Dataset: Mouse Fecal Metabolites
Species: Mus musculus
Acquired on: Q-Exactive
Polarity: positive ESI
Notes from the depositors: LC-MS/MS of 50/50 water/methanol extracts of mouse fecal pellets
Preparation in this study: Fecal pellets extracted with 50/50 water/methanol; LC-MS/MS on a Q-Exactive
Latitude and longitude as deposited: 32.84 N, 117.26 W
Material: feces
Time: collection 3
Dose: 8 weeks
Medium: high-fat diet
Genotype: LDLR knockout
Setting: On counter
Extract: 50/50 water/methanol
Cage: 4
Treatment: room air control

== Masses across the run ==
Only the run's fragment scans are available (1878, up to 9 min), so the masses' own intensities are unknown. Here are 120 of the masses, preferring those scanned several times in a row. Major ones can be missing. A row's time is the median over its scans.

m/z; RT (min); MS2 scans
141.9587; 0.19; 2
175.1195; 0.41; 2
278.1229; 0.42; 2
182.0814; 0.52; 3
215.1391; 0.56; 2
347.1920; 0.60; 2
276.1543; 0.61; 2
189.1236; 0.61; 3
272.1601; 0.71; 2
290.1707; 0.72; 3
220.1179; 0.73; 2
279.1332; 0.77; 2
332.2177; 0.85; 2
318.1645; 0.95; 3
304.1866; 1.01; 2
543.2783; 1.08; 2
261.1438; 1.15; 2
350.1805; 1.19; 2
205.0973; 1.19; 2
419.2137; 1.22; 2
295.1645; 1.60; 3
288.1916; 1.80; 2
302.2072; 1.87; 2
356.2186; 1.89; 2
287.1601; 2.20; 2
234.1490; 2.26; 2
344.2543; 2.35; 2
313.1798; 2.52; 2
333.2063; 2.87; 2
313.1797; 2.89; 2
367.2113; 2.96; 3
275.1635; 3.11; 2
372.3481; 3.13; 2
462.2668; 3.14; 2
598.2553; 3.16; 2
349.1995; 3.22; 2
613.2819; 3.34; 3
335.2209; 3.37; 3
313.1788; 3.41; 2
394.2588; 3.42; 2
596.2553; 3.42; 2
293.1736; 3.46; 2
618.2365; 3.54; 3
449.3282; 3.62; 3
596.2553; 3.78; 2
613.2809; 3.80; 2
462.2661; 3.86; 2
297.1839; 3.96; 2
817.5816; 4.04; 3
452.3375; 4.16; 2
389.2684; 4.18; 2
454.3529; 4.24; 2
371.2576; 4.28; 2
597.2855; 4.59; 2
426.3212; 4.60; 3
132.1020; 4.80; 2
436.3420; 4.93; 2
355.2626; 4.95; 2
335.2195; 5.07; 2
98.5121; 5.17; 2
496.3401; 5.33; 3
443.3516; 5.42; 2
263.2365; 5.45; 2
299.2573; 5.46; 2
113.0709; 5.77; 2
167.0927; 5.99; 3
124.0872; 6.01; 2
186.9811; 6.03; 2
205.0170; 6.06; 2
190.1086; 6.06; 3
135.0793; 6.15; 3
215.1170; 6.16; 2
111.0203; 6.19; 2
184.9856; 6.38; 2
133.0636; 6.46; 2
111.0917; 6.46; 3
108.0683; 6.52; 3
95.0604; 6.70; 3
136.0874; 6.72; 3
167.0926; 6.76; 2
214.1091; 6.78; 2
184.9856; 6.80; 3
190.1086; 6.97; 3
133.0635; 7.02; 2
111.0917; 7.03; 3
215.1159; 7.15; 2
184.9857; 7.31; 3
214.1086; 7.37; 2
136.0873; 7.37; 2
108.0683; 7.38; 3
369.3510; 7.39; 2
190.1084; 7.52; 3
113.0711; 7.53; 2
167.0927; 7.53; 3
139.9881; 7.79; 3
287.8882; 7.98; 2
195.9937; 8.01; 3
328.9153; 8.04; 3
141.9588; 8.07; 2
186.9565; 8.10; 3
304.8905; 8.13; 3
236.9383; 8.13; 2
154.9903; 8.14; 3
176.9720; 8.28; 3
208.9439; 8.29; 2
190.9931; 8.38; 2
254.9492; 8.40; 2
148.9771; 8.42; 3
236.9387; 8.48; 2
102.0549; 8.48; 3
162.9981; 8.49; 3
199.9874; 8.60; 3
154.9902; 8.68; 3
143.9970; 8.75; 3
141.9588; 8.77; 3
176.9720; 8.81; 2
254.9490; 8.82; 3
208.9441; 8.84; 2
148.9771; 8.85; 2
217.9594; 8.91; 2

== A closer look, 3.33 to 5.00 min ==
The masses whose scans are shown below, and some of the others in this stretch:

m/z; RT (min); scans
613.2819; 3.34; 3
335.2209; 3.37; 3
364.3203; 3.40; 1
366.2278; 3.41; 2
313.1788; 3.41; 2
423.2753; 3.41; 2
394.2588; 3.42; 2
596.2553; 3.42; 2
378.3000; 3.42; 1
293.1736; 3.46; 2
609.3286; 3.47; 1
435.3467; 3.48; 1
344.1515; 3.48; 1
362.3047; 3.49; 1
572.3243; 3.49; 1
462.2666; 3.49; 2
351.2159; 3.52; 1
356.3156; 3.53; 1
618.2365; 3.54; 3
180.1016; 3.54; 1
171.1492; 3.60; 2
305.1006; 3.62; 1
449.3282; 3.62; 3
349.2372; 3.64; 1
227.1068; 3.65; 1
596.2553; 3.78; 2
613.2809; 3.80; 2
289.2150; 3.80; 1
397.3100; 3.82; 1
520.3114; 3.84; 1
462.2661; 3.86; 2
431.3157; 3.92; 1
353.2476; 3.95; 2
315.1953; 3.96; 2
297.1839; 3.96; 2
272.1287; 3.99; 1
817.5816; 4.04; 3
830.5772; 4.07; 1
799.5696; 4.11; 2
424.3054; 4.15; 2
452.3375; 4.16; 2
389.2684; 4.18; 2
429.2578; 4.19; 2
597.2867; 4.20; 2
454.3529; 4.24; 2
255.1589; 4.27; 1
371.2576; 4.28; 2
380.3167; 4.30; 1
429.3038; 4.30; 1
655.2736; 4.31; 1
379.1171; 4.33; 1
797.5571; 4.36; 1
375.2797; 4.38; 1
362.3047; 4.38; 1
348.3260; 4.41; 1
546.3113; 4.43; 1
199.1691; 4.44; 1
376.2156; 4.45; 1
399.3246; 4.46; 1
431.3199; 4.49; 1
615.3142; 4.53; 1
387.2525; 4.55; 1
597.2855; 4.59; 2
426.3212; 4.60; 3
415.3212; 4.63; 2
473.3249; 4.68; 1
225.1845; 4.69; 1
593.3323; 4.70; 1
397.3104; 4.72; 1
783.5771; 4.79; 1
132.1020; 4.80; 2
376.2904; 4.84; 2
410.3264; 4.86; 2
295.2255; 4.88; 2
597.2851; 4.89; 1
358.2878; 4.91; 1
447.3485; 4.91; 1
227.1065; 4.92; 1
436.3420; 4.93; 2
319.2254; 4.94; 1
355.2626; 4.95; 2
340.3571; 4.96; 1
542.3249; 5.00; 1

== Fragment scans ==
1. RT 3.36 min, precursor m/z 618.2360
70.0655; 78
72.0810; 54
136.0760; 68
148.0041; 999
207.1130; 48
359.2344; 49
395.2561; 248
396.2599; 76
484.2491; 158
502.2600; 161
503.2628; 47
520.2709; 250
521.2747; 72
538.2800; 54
Tentatively 3-Sulfocholyltaurine, CC(CCC(=O)NCCS(=O)(=O)O)C1CCC2C3C(O)CC4CC(OS(=O)(=O)O)CCC4(C)C3CC(O)C12C or a related isomer (C26H45NO10S2, [M+Na]+). This scan alone may not settle the call. Estimated probability 0.51.
Peaks:
70.0655: C4H8N+
72.0810: C4H10N+
136.0760: C8H10NO+
520.2709: C26H43NNaO6S+ (loss of H2O4S)
538.2800: C26H45NNaO7S+ (loss of SO3)
Chance of each structure for C26H45NO10S2 [M+Na]+:
13% 3-Sulfocholyltaurine, CC(CCC(=O)NCCS(=O)(=O)O)C1CCC2C3C(O)CC4CC(OS(=O)(=O)O)CCC4(C)C3CC(O)C12C
8% CC(CCC(=O)NCCS(=O)(=O)O)C1CCC2C3C(OS(=O)(=O)O)CC4CC(O)CCC4(C)C3CC(O)C12C
6% CC(CCC(=O)NCCS(=O)(=O)O)C1CCC2C3C(OS(=O)(=O)O)C(O)C4CC(O)CCC4(C)C3CCC12C
73% none of these

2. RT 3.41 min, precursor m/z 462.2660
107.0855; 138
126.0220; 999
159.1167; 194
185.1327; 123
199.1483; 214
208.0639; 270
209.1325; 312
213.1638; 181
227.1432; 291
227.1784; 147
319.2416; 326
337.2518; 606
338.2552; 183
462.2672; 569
Tentative composition C26H40NO4S+. Estimated probability 0.64.
Peaks:
107.0855: C8H11+
126.0220: C2H8NO3S+
159.1167: C12H15+
185.1327: C14H17+
199.1483: C15H19+
208.0639: C7H14NO4S+
209.1325: C16H17+
213.1638: C16H21+
227.1432: C16H19O+
227.1784: C17H23+
319.2416: C24H31+
337.2518: C24H33O+
462.2672: C26H40NO4S+ (precursor)

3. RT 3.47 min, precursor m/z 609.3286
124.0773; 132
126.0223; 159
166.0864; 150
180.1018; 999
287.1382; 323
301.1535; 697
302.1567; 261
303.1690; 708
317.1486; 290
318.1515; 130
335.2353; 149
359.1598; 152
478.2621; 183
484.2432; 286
Tentative composition C33H45N4O7+. Estimated probability 0.71. Class: Tetrapyrroles and derivatives.
Peaks:
166.0864: C9H12NO2+
180.1018: C10H14NO2+
287.1382: C16H19N2O3+
301.1535: C17H21N2O3+
303.1690: C17H23N2O3+
317.1486: C17H21N2O4+
359.1598: C19H23N2O5+
484.2432: C26H34N3O6+

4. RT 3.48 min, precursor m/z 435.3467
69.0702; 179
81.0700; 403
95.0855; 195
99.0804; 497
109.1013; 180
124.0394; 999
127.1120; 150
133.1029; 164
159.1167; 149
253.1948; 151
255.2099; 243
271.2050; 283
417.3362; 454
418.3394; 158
C27H47O4+; most likely C27H46O4 as [M+H]+. No structure assigned. Estimated probability 0.81. Class: Steroids and steroid derivatives.
Peaks:
69.0702: C5H9+
81.0700: C6H9+
95.0855: C7H11+
99.0804: C6H11O+
109.1013: C8H13+
127.1120: C8H15O+
159.1167: C12H15+
417.3362: C27H45O3+ (loss of H2O)

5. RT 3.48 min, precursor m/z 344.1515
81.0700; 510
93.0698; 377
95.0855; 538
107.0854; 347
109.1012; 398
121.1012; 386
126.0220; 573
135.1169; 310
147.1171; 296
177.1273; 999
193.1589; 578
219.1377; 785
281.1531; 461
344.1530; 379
Tentative composition C16H26NO5S+. This scan alone may not settle the call. Estimated probability 0.76.
Peaks:
81.0700: C6H9+
93.0698: C7H9+
95.0855: C7H11+
107.0854: C8H11+
109.1012: C8H13+
121.1012: C9H13+
126.0220: C2H8NO3S+
135.1169: C10H15+
147.1171: C11H15+
177.1273: C12H17O+
193.1589: C13H21O+
219.1377: C14H19O2+
344.1530: C16H26NO5S+ (precursor)

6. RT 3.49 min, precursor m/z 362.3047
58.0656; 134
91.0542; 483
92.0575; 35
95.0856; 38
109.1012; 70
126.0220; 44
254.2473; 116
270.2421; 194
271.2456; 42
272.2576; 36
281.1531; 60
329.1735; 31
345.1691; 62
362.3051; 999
Tentatively C[N+](C)(CCCCCCCCCCCCCC(=O)O)Cc1ccccc1 or a related isomer (C23H40NO2, [M]+). Estimated probability 0.51. Class: Benzene and substituted derivatives.
Peaks:
58.0656: C3H8N+
91.0542: C7H7+
95.0856: C7H11+
109.1012: C8H13+
254.2473: C16H32NO+
270.2421: C16H32NO2+ (loss of C7H8)
272.2576: C16H34NO2+ (loss of C7H6)
362.3051: C23H40NO2+ (precursor)
Chance of each structure for C23H40NO2 [M]+:
23% C[N+](C)(CCCCCCCCCCCCCC(=O)O)Cc1ccccc1
77% none of these

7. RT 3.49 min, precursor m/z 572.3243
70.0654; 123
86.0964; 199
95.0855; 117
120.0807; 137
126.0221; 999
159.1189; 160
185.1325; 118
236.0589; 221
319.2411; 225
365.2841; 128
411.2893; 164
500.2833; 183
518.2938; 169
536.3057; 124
C29H50NO8S+; most likely C29H49NO8S as [M+H]+. No structure assigned. Estimated probability 0.74. Class: Steroids and steroid derivatives.
Peaks:
70.0654: C4H8N+
86.0964: C5H12N+
95.0855: C7H11+
120.0807: C8H10N+
126.0221: C2H8NO3S+
185.1325: C14H17+
236.0589: C8H14NO5S+
365.2841: C26H37O+
411.2893: C27H39O3+
500.2833: C29H42NO4S+
518.2938: C29H44NO5S+ (loss of 3 H2O)
536.3057: C29H46NO6S+ (loss of 2 H2O)

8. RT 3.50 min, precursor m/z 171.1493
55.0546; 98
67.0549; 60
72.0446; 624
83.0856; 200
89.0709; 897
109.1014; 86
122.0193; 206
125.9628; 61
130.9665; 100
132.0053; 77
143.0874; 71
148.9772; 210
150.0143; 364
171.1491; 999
[M+H]+ of C9H18N2O; best candidate, uncertain: 3-Cyclohexyl-1,1-dimethylurea, CN(C)C(=O)NC1CCCCC1. Estimated probability 0.62.
Peaks:
55.0546: C4H7+
67.0549: C5H7+
72.0446: C3H6NO+ (loss of C6H13N)
83.0856: C6H11+ (loss of C3H8N2O)
89.0709: C3H9N2O+ (loss of C6H10)
109.1014: C8H13+ (loss of CH6N2O)
171.1491: C9H19N2O+ (precursor)
Chance of each structure for C9H18N2O [M+H]+:
62% 3-Cyclohexyl-1,1-dimethylurea, CN(C)C(=O)NC1CCCCC1
38% none of these

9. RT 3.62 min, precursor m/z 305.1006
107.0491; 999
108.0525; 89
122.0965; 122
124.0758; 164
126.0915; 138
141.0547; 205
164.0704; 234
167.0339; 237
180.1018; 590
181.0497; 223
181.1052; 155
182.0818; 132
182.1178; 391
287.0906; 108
C16H17O6+; most likely C16H16O6 as [M+H]+. No structure assigned. Some main peaks are unassigned, so the spectrum may be mixed.

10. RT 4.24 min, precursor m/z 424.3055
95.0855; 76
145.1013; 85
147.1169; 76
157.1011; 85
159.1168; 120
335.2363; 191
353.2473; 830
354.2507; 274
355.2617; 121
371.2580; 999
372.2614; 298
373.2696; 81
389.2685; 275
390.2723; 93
[M+NH4]+ of C24H38O5; probably 3-alpha-7-beta-12-keto, CC(CCC(=O)O)C1CCC2C3C(O)CC4CC(O)CCC4(C)C3CC(=O)C12C or a near isomer. Estimated probability 0.83. Class: Steroids and steroid derivatives.
Peaks:
95.0855: C7H11+
145.1013: C11H13+
147.1169: C11H15+
157.1011: C12H13+
159.1168: C12H15+
335.2363: C24H31O+
353.2473: C24H33O2+
371.2580: C24H35O3+ (loss of 2 H2O + NH3)
389.2685: C24H37O4+ (loss of H2O + NH3)
Chance of each structure for C24H38O5 [M+NH4]+:
46% 3-alpha-7-beta-12-keto, CC(CCC(=O)O)C1CCC2C3C(O)CC4CC(O)CCC4(C)C3CC(=O)C12C
5% CC(CCC(=O)O)C1CCC2C3C(=O)C(O)C4CC(O)CCC4(C)C3CCC12C
4% 3alpha,12beta-Dihydroxy-11-oxo-5beta-cholan-24-oic Acid, CC(CCC(=O)O)C1CCC2C3CCC4CC(O)CCC4(C)C3C(=O)C(O)C12C
3% CC(CCC(=O)O)C1CCC2C3OC(=O)CC4CC(O)CCC4(C)C3CCC12C
3% CC(CCC(=O)O)C1CC(=O)C2C3CCC4CC(O)CCC4(C)C3CC(O)C12C
39% none of these

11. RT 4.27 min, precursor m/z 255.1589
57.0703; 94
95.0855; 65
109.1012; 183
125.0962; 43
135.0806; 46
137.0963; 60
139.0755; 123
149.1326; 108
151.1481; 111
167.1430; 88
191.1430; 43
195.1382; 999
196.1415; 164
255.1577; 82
C14H23O4+; most likely C14H22O4 as [M+H]+. No structure assigned. Estimated probability 0.90.
Peaks:
57.0703: C4H9+
95.0855: C7H11+
109.1012: C8H13+
125.0962: C8H13O+
135.0806: C9H11O+
137.0963: C9H13O+
139.0755: C8H11O2+
149.1326: C11H17+
151.1481: C11H19+
167.1430: C11H19O+ (loss of C3H4O3)
191.1430: C13H19O+ (loss of CH2O2 + H2O)
195.1382: C12H19O2+ (loss of C2H4O2)
255.1577: C14H23O4+ (precursor)

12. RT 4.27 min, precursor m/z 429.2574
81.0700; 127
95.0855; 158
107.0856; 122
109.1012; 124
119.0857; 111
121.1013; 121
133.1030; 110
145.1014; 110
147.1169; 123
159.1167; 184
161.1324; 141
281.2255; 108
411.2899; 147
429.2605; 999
Elutes with scan 10, and the two masses fit one molecule, C24H38O5, as [M+NH4]+ there and [M+Na]+ here. The ion is then C24H38NaO5+.
Peaks:
81.0700: C6H9+
95.0855: C7H11+
107.0856: C8H11+
109.1012: C8H13+
119.0857: C9H11+
121.1013: C9H13+
145.1014: C11H13+
147.1169: C11H15+
159.1167: C12H15+
161.1324: C12H17+
429.2605: C24H38NaO5+ (precursor)
Chance of each structure for C24H38O5 [M+Na]+:
19% 3-Dehydrocholic acid, CC(CCC(=O)O)C1CCC2C3C(O)CC4CC(=O)CCC4(C)C3CC(O)C12C
4% 3alpha,6beta,7beta-Trihydroxy-5beta-chol-22-en-24-oic Acid, CC(C=CC(=O)O)C1CCC2C3C(O)C(O)C4CC(O)CCC4(C)C3CCC12C
77% none of these

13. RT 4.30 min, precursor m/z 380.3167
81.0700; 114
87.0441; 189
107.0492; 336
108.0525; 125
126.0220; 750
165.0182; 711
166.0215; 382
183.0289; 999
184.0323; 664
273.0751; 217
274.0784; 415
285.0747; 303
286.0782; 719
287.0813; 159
Tentative composition C23H42NO3+. This ion alone may not settle the call. Some main peaks are unassigned, so the spectrum may be mixed.

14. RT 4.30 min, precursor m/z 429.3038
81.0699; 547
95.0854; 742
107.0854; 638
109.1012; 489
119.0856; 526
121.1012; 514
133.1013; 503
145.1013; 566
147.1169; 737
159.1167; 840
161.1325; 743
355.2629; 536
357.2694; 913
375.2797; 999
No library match. Formula: undetermined. Small ions: 161.1325 C12H17+, 159.1167 C12H15+, 147.1169 C11H15+, 145.1013 C11H13+, 133.1013 C10H13+, 121.1012 C9H13+, 119.0856 C9H11+, 109.1012 C8H13+, 107.0854 C8H11+, 95.0854 C7H11+, 81.0699 C6H9+.

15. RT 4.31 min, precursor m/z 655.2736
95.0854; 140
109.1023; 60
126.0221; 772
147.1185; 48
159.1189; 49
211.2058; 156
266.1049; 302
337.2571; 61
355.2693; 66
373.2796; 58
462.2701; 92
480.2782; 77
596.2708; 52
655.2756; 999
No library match. Formula: undetermined. Small ions: 109.1023 C8H13+, 95.0854 C7H11+.

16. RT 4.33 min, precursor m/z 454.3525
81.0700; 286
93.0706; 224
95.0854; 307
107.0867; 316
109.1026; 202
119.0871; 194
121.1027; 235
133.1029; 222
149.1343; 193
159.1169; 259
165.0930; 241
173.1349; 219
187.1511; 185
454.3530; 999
Tentative composition C26H48NO5+. This scan alone may not settle the call.

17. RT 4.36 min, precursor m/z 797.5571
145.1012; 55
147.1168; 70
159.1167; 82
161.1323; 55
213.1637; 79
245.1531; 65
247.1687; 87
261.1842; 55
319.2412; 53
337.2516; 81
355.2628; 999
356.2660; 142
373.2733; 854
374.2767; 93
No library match. Formula: undetermined. Small ions: 161.1323 C12H17+, 159.1167 C12H15+, 147.1168 C11H15+, 145.1012 C11H13+.

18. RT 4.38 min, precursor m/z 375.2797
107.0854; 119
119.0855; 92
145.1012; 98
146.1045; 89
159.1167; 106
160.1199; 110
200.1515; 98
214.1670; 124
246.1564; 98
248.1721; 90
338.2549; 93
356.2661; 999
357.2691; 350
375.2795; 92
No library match. Formula: undetermined. Small ions: 159.1167 C12H15+, 145.1012 C11H13+, 119.0855 C9H11+, 107.0854 C8H11+.

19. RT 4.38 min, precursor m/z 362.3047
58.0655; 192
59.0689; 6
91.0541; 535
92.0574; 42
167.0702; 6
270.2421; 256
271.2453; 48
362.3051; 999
[M]+ of C23H40NO2; probably C[N+](C)(CCCCCCCCCCCCCC(=O)O)Cc1ccccc1 or a near isomer. Estimated probability 0.77. Class: Benzene and substituted derivatives.
Peaks:
58.0655: C3H8N+
91.0541: C7H7+
270.2421: C16H32NO2+ (loss of C7H8)
362.3051: C23H40NO2+ (precursor)

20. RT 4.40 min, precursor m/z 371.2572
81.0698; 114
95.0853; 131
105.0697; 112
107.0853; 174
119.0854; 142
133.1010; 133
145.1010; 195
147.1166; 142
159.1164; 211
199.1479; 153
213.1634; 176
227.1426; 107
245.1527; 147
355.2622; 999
Composition C24H35O3+; not identified further. Estimated probability 1.00. Class: Steroids and steroid derivatives.
Peaks:
81.0698: C6H9+
95.0853: C7H11+
105.0697: C8H9+
107.0853: C8H11+
119.0854: C9H11+
133.1010: C10H13+
145.1010: C11H13+
147.1166: C11H15+
159.1164: C12H15+
199.1479: C15H19+
213.1634: C16H21+
227.1426: C16H19O+
245.1527: C16H21O2+

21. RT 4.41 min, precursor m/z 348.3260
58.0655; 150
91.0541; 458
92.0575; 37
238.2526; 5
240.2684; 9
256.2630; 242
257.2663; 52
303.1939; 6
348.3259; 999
C23H42NO+; most likely C23H42NO as [M]+. No structure assigned. Estimated probability 0.88. Class: Benzene and substituted derivatives.
Peaks:
58.0655: C3H8N+
91.0541: C7H7+
256.2630: C16H34NO+ (loss of C7H8)
348.3259: C23H42NO+ (precursor)
Chance of each structure for C23H42NO [M]+:
16% CCCCCCCCCCCCC(O)C[N+](C)(C)Cc1ccccc1 (in silico)
84% none of these

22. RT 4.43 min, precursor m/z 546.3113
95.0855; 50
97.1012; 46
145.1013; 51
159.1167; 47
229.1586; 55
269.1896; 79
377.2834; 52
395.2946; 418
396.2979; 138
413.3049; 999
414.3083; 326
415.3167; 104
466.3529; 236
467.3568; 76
Tentative composition C27H48NO8S+. This scan alone may not settle the call.

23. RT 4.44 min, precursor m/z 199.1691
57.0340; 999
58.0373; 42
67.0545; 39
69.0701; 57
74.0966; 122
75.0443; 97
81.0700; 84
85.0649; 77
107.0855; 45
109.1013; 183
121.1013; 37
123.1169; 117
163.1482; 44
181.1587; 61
C12H23O2+; most likely C12H22O2 as [M+H]+. No structure assigned. Estimated probability 0.81.
Peaks:
57.0340: C3H5O+
69.0701: C5H9+
75.0443: C3H7O2+
81.0700: C6H9+
85.0649: C5H9O+
107.0855: C8H11+
109.1013: C8H13+ (loss of C4H10O2)
123.1169: C9H15+ (loss of C3H8O2)
163.1482: C12H19+ (loss of 2 H2O)
181.1587: C12H21O+ (loss of H2O)

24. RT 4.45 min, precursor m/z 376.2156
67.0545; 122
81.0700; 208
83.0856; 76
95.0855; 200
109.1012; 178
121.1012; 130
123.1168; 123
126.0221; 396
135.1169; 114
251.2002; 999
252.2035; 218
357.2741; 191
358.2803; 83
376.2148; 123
Tentatively the lipid FA 16:2;O amide of taurine (C18H33NO5S, [M+H]+). Estimated probability 0.62.
Peaks:
67.0545: C5H7+
81.0700: C6H9+
83.0856: C6H11+
95.0855: C7H11+
109.1012: C8H13+
121.1012: C9H13+
123.1168: C9H15+
126.0221: C2H8NO3S+
135.1169: C10H15+
251.2002: C16H27O2+
376.2148: C18H34NO5S+ (precursor)

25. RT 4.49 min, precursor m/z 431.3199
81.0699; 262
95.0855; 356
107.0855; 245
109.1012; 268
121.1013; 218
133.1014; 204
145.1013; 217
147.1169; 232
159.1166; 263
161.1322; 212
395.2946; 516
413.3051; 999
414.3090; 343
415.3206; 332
Tentative composition C23H44NO6+. The selected precursor is its M+1 isotope peak. Estimated probability 0.58.

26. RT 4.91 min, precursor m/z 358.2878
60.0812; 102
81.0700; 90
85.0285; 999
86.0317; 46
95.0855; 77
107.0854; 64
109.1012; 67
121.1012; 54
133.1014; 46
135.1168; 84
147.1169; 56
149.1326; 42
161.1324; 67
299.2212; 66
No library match. Formula: undetermined. Small ions: 161.1324 C12H17+, 147.1169 C11H15+, 135.1168 C10H15+, 121.1012 C9H13+, 109.1012 C8H13+, 107.0854 C8H11+, 95.0855 C7H11+, 85.0285 C4H5O2+, 81.0700 C6H9+, 60.0812 C3H10N+.

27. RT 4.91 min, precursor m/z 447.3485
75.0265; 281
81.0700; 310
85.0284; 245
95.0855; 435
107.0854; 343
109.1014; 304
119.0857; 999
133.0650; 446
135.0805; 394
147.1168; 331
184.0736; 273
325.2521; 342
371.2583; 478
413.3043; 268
Tentative composition C28H47O4+. This scan alone may not settle the call. Estimated probability 0.86.
Peaks:
81.0700: C6H9+
85.0284: C4H5O2+
95.0855: C7H11+
107.0854: C8H11+
109.1014: C8H13+
119.0857: C9H11+
133.0650: C9H9O+
135.0805: C9H11O+
147.1168: C11H15+
413.3043: C27H41O3+
Chance of each structure for C28H46O4 [M+H]+:
26% C=C(CCC(C)C1CCC2C3CC(=O)C4(O)CC(O)CC(O)C4(C)C3CCC12C)C(C)C
5% C=C1C(=CC=C2CCCC3(C)C2CCC3C(C)COCCCC(C)(C)O)CC(O)CC1O
69% none of these

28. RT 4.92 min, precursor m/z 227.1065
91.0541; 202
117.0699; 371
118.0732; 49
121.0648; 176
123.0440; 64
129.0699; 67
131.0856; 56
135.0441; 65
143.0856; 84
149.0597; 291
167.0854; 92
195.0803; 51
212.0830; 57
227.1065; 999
[M+H]+ of C15H14O2; best candidate, uncertain: Pinosylvin methyl ether, COc1cc(O)cc(C=Cc2ccccc2)c1. Estimated probability 0.65.
Peaks:
91.0541: C7H7+
117.0699: C9H9+
121.0648: C8H9O+
123.0440: C7H7O2+
129.0699: C10H9+ (loss of C5H6O2)
131.0856: C10H11+ (loss of C5H4O2)
135.0441: C8H7O2+ (loss of C7H8)
143.0856: C11H11+ (loss of C4H4O2)
149.0597: C9H9O2+ (loss of C6H6)
167.0854: C13H11+ (loss of C2H4O2)
195.0803: C14H11O+ (loss of CH4O)
212.0830: C14H12O2+•
227.1065: C15H15O2+ (precursor)
Chance of each structure for C15H14O2 [M+H]+:
65% Pinosylvin methyl ether, COc1cc(O)cc(C=Cc2ccccc2)c1
4% C=C1C(OC)=CC(=O)C1C=Cc1ccccc1
3% 5-methoxy-2-[(E)-2-phenylethenyl]phenol, COc1ccc(C=Cc2ccccc2)c(O)c1
28% none of these

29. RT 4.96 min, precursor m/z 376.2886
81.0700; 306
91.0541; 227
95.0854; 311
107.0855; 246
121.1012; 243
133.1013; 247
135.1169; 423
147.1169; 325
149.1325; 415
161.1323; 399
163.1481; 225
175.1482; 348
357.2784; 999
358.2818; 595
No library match. Formula: undetermined. Small ions: 163.1481 C12H19+, 161.1323 C12H17+, 149.1325 C11H17+, 147.1169 C11H15+, 135.1169 C10H15+, 133.1013 C10H13+, 121.1012 C9H13+, 107.0855 C8H11+, 95.0854 C7H11+, 91.0541 C7H7+, 81.0700 C6H9+.

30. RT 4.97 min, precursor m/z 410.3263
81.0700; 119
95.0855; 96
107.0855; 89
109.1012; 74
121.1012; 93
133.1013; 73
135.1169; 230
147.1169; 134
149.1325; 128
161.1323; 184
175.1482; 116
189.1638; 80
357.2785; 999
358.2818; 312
[M+NH4]+ of C24H40O4; probably Deoxycholic acid, CC(CCC(=O)O)C1CCC2C3CCC4CC(O)CCC4(C)C3CC(O)C12C or a near isomer. Estimated probability 0.85. Class: Steroids and steroid derivatives.
Peaks:
81.0700: C6H9+
95.0855: C7H11+
107.0855: C8H11+
109.1012: C8H13+
121.1012: C9H13+
133.1013: C10H13+
135.1169: C10H15+
147.1169: C11H15+
149.1325: C11H17+
161.1323: C12H17+
175.1482: C13H19+
189.1638: C14H21+
357.2785: C24H37O2+ (loss of 2 H2O + NH3)
Chance of each structure for C24H40O4 [M+NH4]+:
41% Deoxycholic acid, CC(CCC(=O)O)C1CCC2C3CCC4CC(O)CCC4(C)C3CC(O)C12C
8% Hyodeoxycholic acid, CC(CCC(=O)O)C1CCC2C3CC(O)C4CC(O)CCC4(C)C3CCC12C
8% ChenoDeoxyCholic acid, CC(CCC(=O)O)C1CCC2C3C(O)CC4CC(O)CCC4(C)C3CCC12C
4% CC(CCC(=O)O)C1CCC2C3CCC4CC(O)CCC4(C)C3C(O)CC12C
4% 11beta,12beta-Dihydroxy-5beta-cholan-24-oic Acid, CC(CCC(=O)O)C1CCC2C3CCC4CCCCC4(C)C3C(O)C(O)C12C
35% none of these

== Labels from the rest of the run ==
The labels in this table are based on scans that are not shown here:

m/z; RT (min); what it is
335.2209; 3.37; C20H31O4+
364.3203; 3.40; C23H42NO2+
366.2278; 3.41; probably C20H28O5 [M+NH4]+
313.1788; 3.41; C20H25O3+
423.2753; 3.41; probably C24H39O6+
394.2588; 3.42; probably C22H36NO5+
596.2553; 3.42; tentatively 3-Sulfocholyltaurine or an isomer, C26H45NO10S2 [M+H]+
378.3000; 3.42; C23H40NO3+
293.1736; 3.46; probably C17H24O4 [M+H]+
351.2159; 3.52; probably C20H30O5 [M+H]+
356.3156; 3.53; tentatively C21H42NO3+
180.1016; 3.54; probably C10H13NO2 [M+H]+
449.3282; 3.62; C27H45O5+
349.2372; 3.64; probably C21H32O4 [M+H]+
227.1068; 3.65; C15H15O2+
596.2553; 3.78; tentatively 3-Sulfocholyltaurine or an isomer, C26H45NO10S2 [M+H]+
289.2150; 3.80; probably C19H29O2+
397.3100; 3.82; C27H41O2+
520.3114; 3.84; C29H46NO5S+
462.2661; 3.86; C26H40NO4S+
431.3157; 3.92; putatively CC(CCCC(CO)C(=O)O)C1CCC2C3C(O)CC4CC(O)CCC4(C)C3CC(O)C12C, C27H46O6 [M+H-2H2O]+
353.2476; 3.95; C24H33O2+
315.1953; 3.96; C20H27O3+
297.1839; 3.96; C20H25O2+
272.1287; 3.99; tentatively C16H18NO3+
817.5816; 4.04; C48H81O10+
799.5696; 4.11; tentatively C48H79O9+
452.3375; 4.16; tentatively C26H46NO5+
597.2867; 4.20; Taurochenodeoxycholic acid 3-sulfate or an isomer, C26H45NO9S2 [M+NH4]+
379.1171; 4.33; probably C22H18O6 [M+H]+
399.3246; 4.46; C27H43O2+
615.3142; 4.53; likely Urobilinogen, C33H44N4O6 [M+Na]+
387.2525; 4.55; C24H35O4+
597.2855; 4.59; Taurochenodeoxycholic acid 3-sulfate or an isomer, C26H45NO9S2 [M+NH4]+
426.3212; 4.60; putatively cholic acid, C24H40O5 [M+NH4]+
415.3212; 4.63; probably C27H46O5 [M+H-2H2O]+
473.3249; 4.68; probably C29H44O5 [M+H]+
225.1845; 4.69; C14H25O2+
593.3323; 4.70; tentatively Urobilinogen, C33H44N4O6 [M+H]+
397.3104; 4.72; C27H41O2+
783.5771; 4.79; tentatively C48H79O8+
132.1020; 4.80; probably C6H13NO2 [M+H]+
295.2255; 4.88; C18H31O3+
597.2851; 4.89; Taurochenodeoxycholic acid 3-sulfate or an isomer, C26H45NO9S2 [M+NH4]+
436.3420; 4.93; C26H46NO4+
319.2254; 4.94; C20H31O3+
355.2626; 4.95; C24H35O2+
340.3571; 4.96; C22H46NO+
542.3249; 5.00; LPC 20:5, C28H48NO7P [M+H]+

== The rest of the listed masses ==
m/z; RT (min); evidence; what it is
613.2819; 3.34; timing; probably [M+NH4]+ of the molecule that gives 596.2553 (tentatively 3-Sulfocholyltaurine or an isomer)
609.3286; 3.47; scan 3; tentatively C33H45N4O7+
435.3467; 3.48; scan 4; probably C27H46O4 [M+H]+
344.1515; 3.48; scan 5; tentatively C16H26NO5S+
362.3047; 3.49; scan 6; tentatively C[N+](C)(CCCCCCCCCCCCCC(=O)O)Cc1ccccc1 or an isomer, C23H40NO2 [M]+
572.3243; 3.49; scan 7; probably C29H49NO8S [M+H]+
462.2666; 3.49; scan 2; tentatively C26H40NO4S+
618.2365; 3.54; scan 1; tentatively 3-Sulfocholyltaurine or an isomer, C26H45NO10S2 [M+Na]+
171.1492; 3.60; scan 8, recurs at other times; tentatively 3-Cyclohexyl-1,1-dimethylurea, C9H18N2O [M+H]+ (perhaps background, or a peak's tail)
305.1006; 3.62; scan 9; probably C16H16O6 [M+H]+ (the spectrum may be mixed)
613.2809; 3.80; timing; probably [M+NH4]+ of the molecule that gives 596.2553 (tentatively 3-Sulfocholyltaurine or an isomer)
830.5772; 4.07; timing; probably [2M+NH4]+ of the molecule that gives 424.3054 (likely 3-alpha-7-beta-12-keto or an isomer)
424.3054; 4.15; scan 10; likely 3-alpha-7-beta-12-keto or an isomer, C24H38O5 [M+NH4]+
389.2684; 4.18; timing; probably [M+H-H2O]+ of the molecule that gives 424.3054 (likely 3-alpha-7-beta-12-keto or an isomer)
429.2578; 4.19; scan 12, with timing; probably [M+Na]+ of the molecule that gives 424.3054 (likely 3-alpha-7-beta-12-keto or an isomer)
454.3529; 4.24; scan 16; tentatively C26H48NO5+
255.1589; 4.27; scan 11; probably C14H22O4 [M+H]+
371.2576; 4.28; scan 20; C24H35O3+
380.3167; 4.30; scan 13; tentatively C23H42NO3+ (the spectrum may be mixed)
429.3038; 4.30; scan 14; unlabelled
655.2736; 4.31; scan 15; unlabelled
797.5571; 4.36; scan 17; unlabelled
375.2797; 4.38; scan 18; unlabelled
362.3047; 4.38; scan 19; likely C[N+](C)(CCCCCCCCCCCCCC(=O)O)Cc1ccccc1 or an isomer, C23H40NO2 [M]+
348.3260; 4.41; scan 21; probably C23H42NO [M]+
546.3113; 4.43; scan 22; tentatively C27H48NO8S+
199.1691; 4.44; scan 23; probably C12H22O2 [M+H]+
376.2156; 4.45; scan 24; tentatively FA 16:2;O amide of taurine, C18H33NO5S [M+H]+
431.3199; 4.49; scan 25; perhaps an isotope peak of C23H44NO6+
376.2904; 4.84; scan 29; unlabelled
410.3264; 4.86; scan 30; likely Deoxycholic acid or an isomer, C24H40O4 [M+NH4]+
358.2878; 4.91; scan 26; unlabelled
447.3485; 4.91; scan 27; tentatively C28H47O4+
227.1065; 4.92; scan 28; tentatively Pinosylvin methyl ether, C15H14O2 [M+H]+

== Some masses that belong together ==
- At 3.42 min, 2 masses probably come from one molecule, tentatively 3-Sulfocholyltaurine or an isomer (C26H45NO10S2): 596.2553 [M+H]+ and 613.2819 [M+NH4]+.
- At 3.78 min, 2 masses probably come from one molecule, tentatively 3-Sulfocholyltaurine or an isomer (C26H45NO10S2): 596.2553 [M+H]+ and 613.2809 [M+NH4]+.
- At 4.15 min, 4 masses probably come from one molecule, likely 3-alpha-7-beta-12-keto or an isomer (C24H38O5): 424.3054 [M+NH4]+, 429.2578 [M+Na]+, 389.2684 [M+H-H2O]+ and 830.5772 [2M+NH4]+.